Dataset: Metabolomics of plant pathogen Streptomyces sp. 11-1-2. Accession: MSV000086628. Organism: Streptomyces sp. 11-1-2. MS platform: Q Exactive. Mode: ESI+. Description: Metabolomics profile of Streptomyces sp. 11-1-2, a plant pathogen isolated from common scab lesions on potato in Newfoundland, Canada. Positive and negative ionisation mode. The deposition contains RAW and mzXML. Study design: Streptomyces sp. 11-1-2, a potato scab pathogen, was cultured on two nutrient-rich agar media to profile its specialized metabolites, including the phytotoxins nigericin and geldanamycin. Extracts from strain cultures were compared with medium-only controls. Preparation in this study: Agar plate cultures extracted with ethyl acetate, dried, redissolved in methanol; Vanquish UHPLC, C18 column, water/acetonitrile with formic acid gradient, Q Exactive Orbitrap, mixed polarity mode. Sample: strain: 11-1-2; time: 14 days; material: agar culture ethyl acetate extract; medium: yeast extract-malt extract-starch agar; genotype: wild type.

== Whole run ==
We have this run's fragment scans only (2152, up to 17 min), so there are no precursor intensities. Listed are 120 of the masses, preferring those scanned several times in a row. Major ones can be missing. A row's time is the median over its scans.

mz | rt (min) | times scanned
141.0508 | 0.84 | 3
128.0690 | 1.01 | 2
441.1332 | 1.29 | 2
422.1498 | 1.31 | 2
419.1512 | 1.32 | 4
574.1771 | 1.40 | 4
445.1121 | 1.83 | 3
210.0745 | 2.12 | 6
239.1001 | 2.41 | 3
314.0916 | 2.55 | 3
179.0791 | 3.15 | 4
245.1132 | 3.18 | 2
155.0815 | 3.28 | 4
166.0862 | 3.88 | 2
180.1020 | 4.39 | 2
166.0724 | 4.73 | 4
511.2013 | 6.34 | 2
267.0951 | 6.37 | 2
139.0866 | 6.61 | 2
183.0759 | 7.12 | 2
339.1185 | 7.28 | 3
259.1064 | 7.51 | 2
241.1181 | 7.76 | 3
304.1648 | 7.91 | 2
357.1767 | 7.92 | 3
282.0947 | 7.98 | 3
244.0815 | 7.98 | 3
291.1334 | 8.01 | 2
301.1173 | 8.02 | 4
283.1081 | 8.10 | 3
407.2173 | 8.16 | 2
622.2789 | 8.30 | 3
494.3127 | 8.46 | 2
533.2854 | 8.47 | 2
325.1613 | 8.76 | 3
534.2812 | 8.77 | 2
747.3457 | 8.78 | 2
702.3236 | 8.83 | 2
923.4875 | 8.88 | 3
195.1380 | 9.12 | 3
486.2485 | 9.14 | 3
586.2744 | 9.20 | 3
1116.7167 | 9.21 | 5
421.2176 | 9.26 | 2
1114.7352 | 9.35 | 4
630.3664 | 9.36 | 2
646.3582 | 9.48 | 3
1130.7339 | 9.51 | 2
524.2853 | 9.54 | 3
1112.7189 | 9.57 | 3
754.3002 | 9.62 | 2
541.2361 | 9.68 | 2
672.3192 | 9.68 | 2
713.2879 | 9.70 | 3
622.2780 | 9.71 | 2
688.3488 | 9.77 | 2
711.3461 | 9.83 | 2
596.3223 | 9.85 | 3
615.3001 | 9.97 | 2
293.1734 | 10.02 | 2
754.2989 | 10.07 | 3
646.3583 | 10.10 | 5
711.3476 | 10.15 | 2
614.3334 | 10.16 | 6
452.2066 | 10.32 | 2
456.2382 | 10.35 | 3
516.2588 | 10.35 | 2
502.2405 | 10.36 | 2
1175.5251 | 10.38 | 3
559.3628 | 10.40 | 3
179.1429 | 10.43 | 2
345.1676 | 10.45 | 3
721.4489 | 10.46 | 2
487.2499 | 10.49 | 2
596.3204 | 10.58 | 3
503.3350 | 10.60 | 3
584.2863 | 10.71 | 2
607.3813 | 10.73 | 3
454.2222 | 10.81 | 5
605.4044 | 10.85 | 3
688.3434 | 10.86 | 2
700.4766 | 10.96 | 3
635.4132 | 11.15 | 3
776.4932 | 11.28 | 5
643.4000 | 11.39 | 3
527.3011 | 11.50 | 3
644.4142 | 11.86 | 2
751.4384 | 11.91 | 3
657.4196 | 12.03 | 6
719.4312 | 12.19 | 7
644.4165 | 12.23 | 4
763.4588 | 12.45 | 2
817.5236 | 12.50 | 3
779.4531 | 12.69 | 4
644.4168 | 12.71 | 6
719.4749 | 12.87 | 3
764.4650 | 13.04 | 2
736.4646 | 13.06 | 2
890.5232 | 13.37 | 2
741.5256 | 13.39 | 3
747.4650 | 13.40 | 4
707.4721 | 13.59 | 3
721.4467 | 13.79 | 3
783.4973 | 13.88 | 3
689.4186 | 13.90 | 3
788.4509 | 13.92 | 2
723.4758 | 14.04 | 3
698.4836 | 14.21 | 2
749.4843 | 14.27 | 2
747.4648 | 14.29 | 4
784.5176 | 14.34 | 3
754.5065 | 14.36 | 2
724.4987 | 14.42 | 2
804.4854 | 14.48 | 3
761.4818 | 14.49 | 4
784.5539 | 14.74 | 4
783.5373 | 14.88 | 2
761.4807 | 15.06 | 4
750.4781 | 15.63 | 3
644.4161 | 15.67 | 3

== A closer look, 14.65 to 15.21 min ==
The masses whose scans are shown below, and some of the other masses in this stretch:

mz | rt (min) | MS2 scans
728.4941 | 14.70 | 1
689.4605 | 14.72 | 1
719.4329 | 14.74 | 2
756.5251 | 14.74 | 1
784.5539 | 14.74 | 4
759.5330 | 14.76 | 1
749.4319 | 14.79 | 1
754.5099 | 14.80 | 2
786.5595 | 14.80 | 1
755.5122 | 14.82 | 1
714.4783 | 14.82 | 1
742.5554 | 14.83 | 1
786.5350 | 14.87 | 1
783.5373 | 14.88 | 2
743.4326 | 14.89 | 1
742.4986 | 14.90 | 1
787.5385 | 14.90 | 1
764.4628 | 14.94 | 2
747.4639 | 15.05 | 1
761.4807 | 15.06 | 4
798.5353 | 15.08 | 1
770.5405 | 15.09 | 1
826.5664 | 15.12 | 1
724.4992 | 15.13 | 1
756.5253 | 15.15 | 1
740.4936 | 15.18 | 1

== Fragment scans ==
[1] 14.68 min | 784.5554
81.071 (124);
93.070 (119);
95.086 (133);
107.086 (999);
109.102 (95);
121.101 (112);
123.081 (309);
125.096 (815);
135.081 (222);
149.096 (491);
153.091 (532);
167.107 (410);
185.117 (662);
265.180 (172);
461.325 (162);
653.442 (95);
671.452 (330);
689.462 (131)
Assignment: Ion C43H78NO11+, likely [M+NH4]+ of C43H74O11; structure open.
Peak formulas, by exact mass:
- m/z 81.071 C6H9+
- m/z 93.070 C7H9+
- m/z 95.086 C7H11+
- m/z 107.086 C8H11+
- m/z 109.102 C8H13+
- m/z 121.101 C9H13+
- m/z 123.081 C8H11O+
- m/z 125.096 C8H13O+
- m/z 135.081 C9H11O+
- m/z 149.096 C10H13O+
- m/z 153.091 C9H13O2+
- m/z 167.107 C10H15O2+
- m/z 185.117 C10H17O3+
- m/z 265.180 C16H25O3+
- m/z 653.442 C40H61O7+
- m/z 671.452 C40H63O8+
- m/z 689.462 C40H65O9+

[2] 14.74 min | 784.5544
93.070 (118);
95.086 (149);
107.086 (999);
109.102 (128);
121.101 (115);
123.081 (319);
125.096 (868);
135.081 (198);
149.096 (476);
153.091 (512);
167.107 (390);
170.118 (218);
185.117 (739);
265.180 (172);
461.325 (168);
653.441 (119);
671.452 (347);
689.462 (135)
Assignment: Ion formula C43H78NO11+; adduct and structure open.
Peak formulas, by exact mass:
- m/z 93.070 C7H9+
- m/z 95.086 C7H11+
- m/z 107.086 C8H11+
- m/z 109.102 C8H13+
- m/z 121.101 C9H13+
- m/z 123.081 C8H11O+
- m/z 125.096 C8H13O+
- m/z 135.081 C9H11O+
- m/z 149.096 C10H13O+
- m/z 153.091 C9H13O2+
- m/z 167.107 C10H15O2+
- m/z 170.118 C9H16NO2+
- m/z 185.117 C10H17O3+
- m/z 265.180 C16H25O3+
- m/z 653.441 C40H61O7+
- m/z 671.452 C40H63O8+
- m/z 689.462 C40H65O9+

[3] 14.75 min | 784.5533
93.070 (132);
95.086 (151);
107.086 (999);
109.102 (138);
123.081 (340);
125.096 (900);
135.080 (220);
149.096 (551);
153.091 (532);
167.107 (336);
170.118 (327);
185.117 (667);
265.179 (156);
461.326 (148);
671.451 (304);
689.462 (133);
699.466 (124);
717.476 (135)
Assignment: Ion formula C43H78NO11+; adduct and structure open.
Peak formulas, by exact mass:
- m/z 93.070 C7H9+
- m/z 95.086 C7H11+
- m/z 107.086 C8H11+
- m/z 109.102 C8H13+
- m/z 123.081 C8H11O+
- m/z 125.096 C8H13O+
- m/z 135.080 C9H11O+
- m/z 149.096 C10H13O+
- m/z 153.091 C9H13O2+
- m/z 167.107 C10H15O2+
- m/z 170.118 C9H16NO2+
- m/z 185.117 C10H17O3+
- m/z 265.179 C16H25O3+
- m/z 461.326 C28H45O5+
- m/z 671.451 C40H63O8+
- m/z 689.462 C40H65O9+

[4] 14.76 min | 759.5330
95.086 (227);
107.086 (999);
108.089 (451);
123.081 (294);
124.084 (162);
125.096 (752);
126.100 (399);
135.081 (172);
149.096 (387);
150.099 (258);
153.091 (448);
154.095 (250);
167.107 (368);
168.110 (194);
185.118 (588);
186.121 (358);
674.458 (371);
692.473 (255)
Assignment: By mass alone: 153.091 C9H13O2+, 149.096 C10H13O+, 135.081 C9H11O+, 125.096 C8H13O+, 123.081 C8H11O+, 107.086 C8H11+, 95.086 C7H11+.

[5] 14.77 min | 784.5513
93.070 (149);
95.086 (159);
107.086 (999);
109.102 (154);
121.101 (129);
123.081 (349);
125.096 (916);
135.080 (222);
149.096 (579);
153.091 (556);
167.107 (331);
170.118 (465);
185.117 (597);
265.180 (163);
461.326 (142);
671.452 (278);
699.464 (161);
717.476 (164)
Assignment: By mass alone: 170.118 C9H16NO2+, 149.096 C10H13O+, 135.080 C9H11O+, 125.096 C8H13O+, 123.081 C8H11O+, 121.101 C9H13+, 109.102 C8H13+, 107.086 C8H11+, 95.086 C7H11+, 93.070 C7H9+.

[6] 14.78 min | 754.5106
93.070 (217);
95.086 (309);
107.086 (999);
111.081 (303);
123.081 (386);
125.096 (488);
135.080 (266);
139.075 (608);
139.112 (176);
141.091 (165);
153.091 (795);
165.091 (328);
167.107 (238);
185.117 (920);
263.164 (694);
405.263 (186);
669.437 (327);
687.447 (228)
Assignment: Ion C41H72NO11+, likely [M+NH4]+ of C41H68O11; structure open.
Peak formulas, by exact mass:
- m/z 93.070 C7H9+
- m/z 95.086 C7H11+
- m/z 107.086 C8H11+
- m/z 111.081 C7H11O+
- m/z 123.081 C8H11O+
- m/z 125.096 C8H13O+
- m/z 135.080 C9H11O+
- m/z 139.075 C8H11O2+
- m/z 139.112 C9H15O+
- m/z 141.091 C8H13O2+
- m/z 153.091 C9H13O2+
- m/z 165.091 C10H13O2+
- m/z 167.107 C10H15O2+
- m/z 185.117 C10H17O3+
- m/z 263.164 C16H23O3+
- m/z 405.263 C24H37O5+
- m/z 669.437 C40H61O8+
- m/z 687.447 C40H63O9+

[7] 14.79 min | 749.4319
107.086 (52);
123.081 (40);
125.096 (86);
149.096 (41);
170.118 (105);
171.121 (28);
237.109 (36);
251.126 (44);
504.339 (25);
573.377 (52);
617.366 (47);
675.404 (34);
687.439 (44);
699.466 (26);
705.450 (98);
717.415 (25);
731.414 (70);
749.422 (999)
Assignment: By mass alone: 170.118 C9H16NO2+, 149.096 C10H13O+, 125.096 C8H13O+, 123.081 C8H11O+, 107.086 C8H11+.

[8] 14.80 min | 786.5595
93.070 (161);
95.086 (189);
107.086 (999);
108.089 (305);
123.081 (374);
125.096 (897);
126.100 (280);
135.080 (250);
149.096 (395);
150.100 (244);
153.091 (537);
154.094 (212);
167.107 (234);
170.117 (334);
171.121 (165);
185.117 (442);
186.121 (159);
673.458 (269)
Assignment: By mass alone: 149.096 C10H13O+, 135.080 C9H11O+, 125.096 C8H13O+, 123.081 C8H11O+, 107.086 C8H11+, 95.086 C7H11+, 93.070 C7H9+.

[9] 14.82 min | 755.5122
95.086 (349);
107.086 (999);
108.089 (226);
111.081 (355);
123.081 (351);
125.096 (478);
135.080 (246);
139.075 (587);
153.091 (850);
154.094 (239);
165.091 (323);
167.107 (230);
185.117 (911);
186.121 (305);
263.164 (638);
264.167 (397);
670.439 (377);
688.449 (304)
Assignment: Ion C41H72NO11+, likely [M+NH4]+ of C41H68O11; structure open. The selected precursor is its M+1 isotope peak.

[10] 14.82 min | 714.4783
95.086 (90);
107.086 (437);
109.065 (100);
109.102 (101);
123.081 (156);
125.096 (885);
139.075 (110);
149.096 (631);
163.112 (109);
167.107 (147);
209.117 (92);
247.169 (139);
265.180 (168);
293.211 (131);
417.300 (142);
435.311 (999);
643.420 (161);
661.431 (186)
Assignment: Ion C38H68NO11+, likely [M+NH4]+ of C38H64O11; structure open.
Peak formulas, by exact mass:
- m/z 95.086 C7H11+
- m/z 107.086 C8H11+
- m/z 109.065 C7H9O+
- m/z 109.102 C8H13+
- m/z 123.081 C8H11O+
- m/z 125.096 C8H13O+
- m/z 139.075 C8H11O2+
- m/z 149.096 C10H13O+
- m/z 163.112 C11H15O+
- m/z 167.107 C10H15O2+
- m/z 209.117 C12H17O3+
- m/z 247.169 C16H23O2+
- m/z 265.180 C16H25O3+
- m/z 293.211 C18H29O3+
- m/z 417.300 C26H41O4+
- m/z 435.311 C26H43O5+
- m/z 643.420 C38H59O8+
- m/z 661.431 C38H61O9+ (2 H2O + NH3 lost)

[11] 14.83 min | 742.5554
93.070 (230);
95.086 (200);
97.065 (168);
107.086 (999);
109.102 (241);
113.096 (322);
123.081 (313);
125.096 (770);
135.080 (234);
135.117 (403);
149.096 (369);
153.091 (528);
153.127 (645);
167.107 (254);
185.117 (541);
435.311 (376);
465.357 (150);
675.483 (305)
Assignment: By mass alone: 153.127 C10H17O+, 149.096 C10H13O+, 135.117 C10H15+, 135.080 C9H11O+, 125.096 C8H13O+, 123.081 C8H11O+, 113.096 C7H13O+, 109.102 C8H13+, 107.086 C8H11+, 97.065 C6H9O+, 95.086 C7H11+, 93.070 C7H9+.

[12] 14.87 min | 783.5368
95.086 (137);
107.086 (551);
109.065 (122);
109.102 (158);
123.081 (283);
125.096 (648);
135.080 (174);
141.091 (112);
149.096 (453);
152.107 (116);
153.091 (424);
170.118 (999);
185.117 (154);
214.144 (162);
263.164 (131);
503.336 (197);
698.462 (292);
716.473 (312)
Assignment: Ion C42H75N2O11+, likely [M+NH4]+ of C42H71NO11; structure open.
Peak formulas, by exact mass:
- m/z 95.086 C7H11+
- m/z 107.086 C8H11+
- m/z 109.065 C7H9O+
- m/z 109.102 C8H13+
- m/z 123.081 C8H11O+
- m/z 125.096 C8H13O+
- m/z 135.080 C9H11O+
- m/z 141.091 C8H13O2+
- m/z 149.096 C10H13O+
- m/z 152.107 C9H14NO+
- m/z 153.091 C9H13O2+
- m/z 170.118 C9H16NO2+
- m/z 185.117 C10H17O3+
- m/z 214.144 C11H20NO3+
- m/z 263.164 C16H23O3+
- m/z 503.336 C30H47O6+
- m/z 698.462 C41H64NO8+
- m/z 716.473 C41H66NO9+
Ranked candidates for C42H71NO11 [M+NH4]+:
- COC1CC(CC2CCC(C)C(C(C)C(N)=O)O2)OC2(OC(C)(C3CCC(C)(C4OC(C5OC(O)(COC(C)=O)C(C)CC5C)CC4C)O3)CC2C)C1C (in silico): 12%
- other: 88%

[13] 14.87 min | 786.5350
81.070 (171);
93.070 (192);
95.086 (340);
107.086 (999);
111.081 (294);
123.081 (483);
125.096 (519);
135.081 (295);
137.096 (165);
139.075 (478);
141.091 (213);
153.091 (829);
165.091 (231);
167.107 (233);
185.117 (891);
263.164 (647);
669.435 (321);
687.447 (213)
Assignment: By mass alone: 141.091 C8H13O2+, 137.096 C9H13O+, 135.081 C9H11O+, 125.096 C8H13O+, 123.081 C8H11O+, 111.081 C7H11O+, 107.086 C8H11+, 95.086 C7H11+, 93.070 C7H9+, 81.070 C6H9+.

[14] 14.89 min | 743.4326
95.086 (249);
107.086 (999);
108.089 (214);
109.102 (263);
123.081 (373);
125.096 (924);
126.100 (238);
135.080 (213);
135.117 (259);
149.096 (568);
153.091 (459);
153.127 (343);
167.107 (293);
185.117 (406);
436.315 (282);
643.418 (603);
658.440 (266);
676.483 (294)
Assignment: By mass alone: 153.127 C10H17O+, 153.091 C9H13O2+, 149.096 C10H13O+, 135.117 C10H15+, 135.080 C9H11O+, 125.096 C8H13O+, 123.081 C8H11O+, 109.102 C8H13+, 107.086 C8H11+, 95.086 C7H11+. Ranked ion formulas (unconfirmed): C37H63N2O13+, score 0.12.

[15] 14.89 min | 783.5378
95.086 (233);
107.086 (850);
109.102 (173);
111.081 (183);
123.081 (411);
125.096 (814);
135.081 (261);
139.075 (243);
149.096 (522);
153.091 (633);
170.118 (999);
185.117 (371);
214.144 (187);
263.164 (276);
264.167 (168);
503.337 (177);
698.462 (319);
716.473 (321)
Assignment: Ion C42H75N2O11+, likely [M+NH4]+ of C42H71NO11; structure open.
Peak formulas, by exact mass:
- m/z 95.086 C7H11+
- m/z 107.086 C8H11+
- m/z 109.102 C8H13+
- m/z 111.081 C7H11O+
- m/z 123.081 C8H11O+
- m/z 125.096 C8H13O+
- m/z 135.081 C9H11O+
- m/z 139.075 C8H11O2+
- m/z 149.096 C10H13O+
- m/z 153.091 C9H13O2+
- m/z 170.118 C9H16NO2+
- m/z 185.117 C10H17O3+
- m/z 214.144 C11H20NO3+
- m/z 263.164 C16H23O3+
- m/z 503.337 C30H47O6+
- m/z 698.462 C41H64NO8+
- m/z 716.473 C41H66NO9+
Ranked candidates for C42H71NO11 [M+NH4]+:
- COC1CC(CC2CCC(C)C(C(C)C(N)=O)O2)OC2(OC(C)(C3CCC(C)(C4OC(C5OC(O)(COC(C)=O)C(C)CC5C)CC4C)O3)CC2C)C1C (in silico): 12%
- other: 88%

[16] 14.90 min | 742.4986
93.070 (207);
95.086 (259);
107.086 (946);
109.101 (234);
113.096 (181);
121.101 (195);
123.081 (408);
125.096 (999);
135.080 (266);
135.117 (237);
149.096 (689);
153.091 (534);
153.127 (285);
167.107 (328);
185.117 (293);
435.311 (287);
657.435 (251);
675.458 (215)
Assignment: By mass alone: 153.127 C10H17O+, 149.096 C10H13O+, 135.117 C10H15+, 135.080 C9H11O+, 125.096 C8H13O+, 123.081 C8H11O+, 121.101 C9H13+, 113.096 C7H13O+, 109.101 C8H13+, 107.086 C8H11+, 95.086 C7H11+, 93.070 C7H9+.

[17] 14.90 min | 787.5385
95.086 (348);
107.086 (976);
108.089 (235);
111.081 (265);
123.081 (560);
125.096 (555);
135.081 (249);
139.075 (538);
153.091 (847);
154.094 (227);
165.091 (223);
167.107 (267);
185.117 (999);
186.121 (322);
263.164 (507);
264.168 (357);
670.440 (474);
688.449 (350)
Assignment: By mass alone: 165.091 C10H13O2+, 135.081 C9H11O+, 125.096 C8H13O+, 123.081 C8H11O+, 111.081 C7H11O+, 107.086 C8H11+, 95.086 C7H11+.

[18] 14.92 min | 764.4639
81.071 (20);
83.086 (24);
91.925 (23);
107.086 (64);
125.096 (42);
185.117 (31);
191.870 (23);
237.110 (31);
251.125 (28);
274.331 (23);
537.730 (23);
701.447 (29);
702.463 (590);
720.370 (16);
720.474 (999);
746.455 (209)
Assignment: Precursor loses H2O to 746.455, CO2 to 720.474. By mass alone: 107.086 C8H11+.

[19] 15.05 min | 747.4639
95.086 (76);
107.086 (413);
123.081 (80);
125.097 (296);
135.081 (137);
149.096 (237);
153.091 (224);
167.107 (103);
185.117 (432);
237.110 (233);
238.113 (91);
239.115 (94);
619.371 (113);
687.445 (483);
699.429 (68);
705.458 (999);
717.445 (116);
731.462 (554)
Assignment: Tentatively Nigericin, COC1CC(CC2CCC(C)C(C(C)C(=O)O)O2)OC2(OC(C)(C3CCC(C)(C4OC(C5OC(O)(CO)C(C)CC5C)CC4C)O3)CC2C)C1C or a related isomer (C40H68O11, [M+Na]+). This ion alone may not settle the call.
Peak formulas, by exact mass:
- m/z 95.086 C7H11+
- m/z 107.086 C8H11+
- m/z 123.081 C8H11O+
- m/z 125.097 C8H13O+
- m/z 135.081 C9H11O+
- m/z 149.096 C10H13O+
- m/z 153.091 C9H13O2+
- m/z 167.107 C10H15O2+
- m/z 185.117 C10H17O3+
- m/z 237.110 C11H18NaO4+
- m/z 687.445 C38H64NaO9+ (C2H4O2 lost)
- m/z 705.458 C40H65O10+

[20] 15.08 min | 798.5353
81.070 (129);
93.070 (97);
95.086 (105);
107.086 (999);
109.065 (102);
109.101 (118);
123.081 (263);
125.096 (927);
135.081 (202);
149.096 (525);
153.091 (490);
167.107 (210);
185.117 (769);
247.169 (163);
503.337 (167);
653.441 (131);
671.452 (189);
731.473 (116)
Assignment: Tentatively COC(=O)C(C)C1OC(CC2CC(OC)C(C)C3(O2)OC(C)(C2CCC(C)(C4OC(C5OC(O)(COC(C)=O)C(C)CC5C)CC4C)O2)CC3C)CCC1C or a related isomer (C43H72O12, [M+NH4]+).
Peak formulas, by exact mass:
- m/z 81.070 C6H9+
- m/z 93.070 C7H9+
- m/z 95.086 C7H11+
- m/z 107.086 C8H11+
- m/z 109.065 C7H9O+
- m/z 109.101 C8H13+
- m/z 123.081 C8H11O+
- m/z 125.096 C8H13O+
- m/z 135.081 C9H11O+
- m/z 149.096 C10H13O+
- m/z 153.091 C9H13O2+
- m/z 167.107 C10H15O2+
- m/z 185.117 C10H17O3+
- m/z 247.169 C16H23O2+
- m/z 503.337 C30H47O6+
- m/z 653.441 C40H61O7+
- m/z 671.452 C40H63O8+
- m/z 731.473 C42H67O10+
Ranked candidates for C43H72O12 [M+NH4]+:
- COC(=O)C(C)C1OC(CC2CC(OC)C(C)C3(O2)OC(C)(C2CCC(C)(C4OC(C5OC(O)(COC(C)=O)C(C)CC5C)CC4C)O2)CC3C)CCC1C: 20%
- COC1CC(CC2CCC(C)C(C(C)C(=O)O)O2)OC2(OC(C)(C3CCC(C)(C4OC(C5OC(COC(C)=O)(OC)C(C)CC5C)CC4C)O3)CC2C)C1C (in silico): 3%
- other: 77%

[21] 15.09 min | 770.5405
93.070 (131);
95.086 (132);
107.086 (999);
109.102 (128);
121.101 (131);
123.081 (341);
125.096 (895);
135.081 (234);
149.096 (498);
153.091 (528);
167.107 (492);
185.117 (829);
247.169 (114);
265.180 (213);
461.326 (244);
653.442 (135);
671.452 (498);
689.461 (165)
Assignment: Ion C42H76NO11+, likely [M+NH4]+ of C42H72O11; structure open.
Peak formulas, by exact mass:
- m/z 93.070 C7H9+
- m/z 95.086 C7H11+
- m/z 107.086 C8H11+
- m/z 109.102 C8H13+
- m/z 121.101 C9H13+
- m/z 123.081 C8H11O+
- m/z 125.096 C8H13O+
- m/z 135.081 C9H11O+
- m/z 149.096 C10H13O+
- m/z 153.091 C9H13O2+
- m/z 167.107 C10H15O2+
- m/z 185.117 C10H17O3+
- m/z 247.169 C16H23O2+
- m/z 265.180 C16H25O3+
- m/z 461.326 C28H45O5+
- m/z 653.442 C40H61O7+
- m/z 671.452 C40H63O8+

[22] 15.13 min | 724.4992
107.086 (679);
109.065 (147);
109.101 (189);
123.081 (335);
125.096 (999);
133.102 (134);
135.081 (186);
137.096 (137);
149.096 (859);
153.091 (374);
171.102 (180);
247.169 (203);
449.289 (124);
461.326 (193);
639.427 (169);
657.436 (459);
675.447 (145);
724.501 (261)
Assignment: Tentatively COC1CC(CC2CCC(C)C(C(C)C(=O)O)O2)OC2(OC(C)(C3CCC(C)(C4OC(C5OC(C=O)C(C)CC5C)CC4C)O3)CC2C)C1C or a related isomer (C40H66O10, [M+NH4]+).
Peak formulas, by exact mass:
- m/z 107.086 C8H11+
- m/z 109.065 C7H9O+
- m/z 109.101 C8H13+
- m/z 123.081 C8H11O+
- m/z 125.096 C8H13O+
- m/z 133.102 C10H13+
- m/z 135.081 C9H11O+
- m/z 137.096 C9H13O+
- m/z 149.096 C10H13O+
- m/z 153.091 C9H13O2+
- m/z 171.102 C9H15O3+
- m/z 247.169 C16H23O2+
- m/z 449.289 C26H41O6+
- m/z 461.326 C28H45O5+
- m/z 639.427 C39H59O7+
- m/z 657.436 C39H61O8+
- m/z 675.447 C39H63O9+
- m/z 724.501 C40H70NO10+ precursor
Ranked candidates for C40H66O10 [M+NH4]+:
- COC1CC(CC2CCC(C)C(C(C)C(=O)O)O2)OC2(OC(C)(C3CCC(C)(C4OC(C5OC(C=O)C(C)CC5C)CC4C)O3)CC2C)C1C: 27%
- other: 73%

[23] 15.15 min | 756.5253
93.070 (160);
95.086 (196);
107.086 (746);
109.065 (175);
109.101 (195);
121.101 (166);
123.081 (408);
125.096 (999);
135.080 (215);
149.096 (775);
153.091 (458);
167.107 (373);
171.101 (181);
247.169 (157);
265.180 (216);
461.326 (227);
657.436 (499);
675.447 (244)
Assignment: Tentatively COCC1(O)OC(C2CC(C)C(C3(C)CCC(C4(C)CC(C)C5(OC(CC6CCC(C)C(C(C)C(=O)O)O6)CC(OC)C5C)O4)O3)O2)C(C)CC1C or a related isomer (C41H70O11, [M+NH4]+).
Peak formulas, by exact mass:
- m/z 93.070 C7H9+
- m/z 95.086 C7H11+
- m/z 107.086 C8H11+
- m/z 109.065 C7H9O+
- m/z 109.101 C8H13+
- m/z 121.101 C9H13+
- m/z 123.081 C8H11O+
- m/z 125.096 C8H13O+
- m/z 135.080 C9H11O+
- m/z 149.096 C10H13O+
- m/z 153.091 C9H13O2+
- m/z 167.107 C10H15O2+
- m/z 171.101 C9H15O3+
- m/z 247.169 C16H23O2+
- m/z 265.180 C16H25O3+
- m/z 461.326 C28H45O5+
- m/z 657.436 C39H61O8+
- m/z 675.447 C39H63O9+

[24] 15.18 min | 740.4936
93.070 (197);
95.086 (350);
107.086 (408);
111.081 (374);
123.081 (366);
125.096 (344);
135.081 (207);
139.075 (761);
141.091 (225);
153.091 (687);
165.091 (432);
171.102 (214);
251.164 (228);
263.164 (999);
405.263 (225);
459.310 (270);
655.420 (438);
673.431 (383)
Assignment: Ion C40H70NO11+, likely [M+NH4]+ of C40H66O11; structure open.
Peak formulas, by exact mass:
- m/z 93.070 C7H9+
- m/z 95.086 C7H11+
- m/z 107.086 C8H11+
- m/z 111.081 C7H11O+
- m/z 123.081 C8H11O+
- m/z 125.096 C8H13O+
- m/z 135.081 C9H11O+
- m/z 139.075 C8H11O2+
- m/z 141.091 C8H13O2+
- m/z 153.091 C9H13O2+
- m/z 165.091 C10H13O2+
- m/z 171.102 C9H15O3+
- m/z 251.164 C15H23O3+
- m/z 263.164 C16H23O3+
- m/z 405.263 C24H37O5+
- m/z 459.310 C28H43O5+
- m/z 655.420 C39H59O8+
- m/z 673.431 C39H61O9+

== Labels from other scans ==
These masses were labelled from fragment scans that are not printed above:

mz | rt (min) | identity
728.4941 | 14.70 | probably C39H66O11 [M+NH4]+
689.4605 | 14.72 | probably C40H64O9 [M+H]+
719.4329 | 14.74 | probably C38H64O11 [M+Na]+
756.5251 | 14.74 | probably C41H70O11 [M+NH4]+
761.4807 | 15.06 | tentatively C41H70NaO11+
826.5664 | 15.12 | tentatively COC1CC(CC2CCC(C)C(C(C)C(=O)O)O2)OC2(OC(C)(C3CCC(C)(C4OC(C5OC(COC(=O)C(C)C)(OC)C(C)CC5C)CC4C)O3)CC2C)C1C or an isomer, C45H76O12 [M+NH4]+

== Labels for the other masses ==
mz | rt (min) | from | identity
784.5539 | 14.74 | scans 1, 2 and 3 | probably C43H74O11 [M+NH4]+
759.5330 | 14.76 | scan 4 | unassigned
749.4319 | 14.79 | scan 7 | unassigned
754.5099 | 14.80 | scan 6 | probably C41H68O11 [M+NH4]+
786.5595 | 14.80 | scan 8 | unassigned
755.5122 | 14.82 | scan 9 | perhaps an isotope peak of C41H72NO11+
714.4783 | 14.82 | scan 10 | probably C38H64O11 [M+NH4]+
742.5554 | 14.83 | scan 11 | unassigned
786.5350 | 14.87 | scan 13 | unassigned
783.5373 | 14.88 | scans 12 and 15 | probably C42H71NO11 [M+NH4]+
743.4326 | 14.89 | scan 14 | unassigned
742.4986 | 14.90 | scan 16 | unassigned
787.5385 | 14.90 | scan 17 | unassigned
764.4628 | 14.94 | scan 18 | unassigned
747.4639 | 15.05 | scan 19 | tentatively Nigericin or an isomer, C40H68O11 [M+Na]+
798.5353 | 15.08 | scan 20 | tentatively COC(=O)C(C)C1OC(CC2CC(OC)C(C)C3(O2)OC(C)(C2CCC(C)(C4OC(C5OC(O)(COC(C)=O)C(C)CC5C)CC4C)O2)CC3C)CCC1C or an isomer, C43H72O12 [M+NH4]+
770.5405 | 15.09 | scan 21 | probably C42H72O11 [M+NH4]+
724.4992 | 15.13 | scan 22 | tentatively COC1CC(CC2CCC(C)C(C(C)C(=O)O)O2)OC2(OC(C)(C3CCC(C)(C4OC(C5OC(C=O)C(C)CC5C)CC4C)O3)CC2C)C1C or an isomer, C40H66O10 [M+NH4]+
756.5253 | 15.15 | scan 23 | tentatively COCC1(O)OC(C2CC(C)C(C3(C)CCC(C4(C)CC(C)C5(OC(CC6CCC(C)C(C(C)C(=O)O)O6)CC(OC)C5C)O4)O3)O2)C(C)CC1C or an isomer, C41H70O11 [M+NH4]+
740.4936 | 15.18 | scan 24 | probably C40H66O11 [M+NH4]+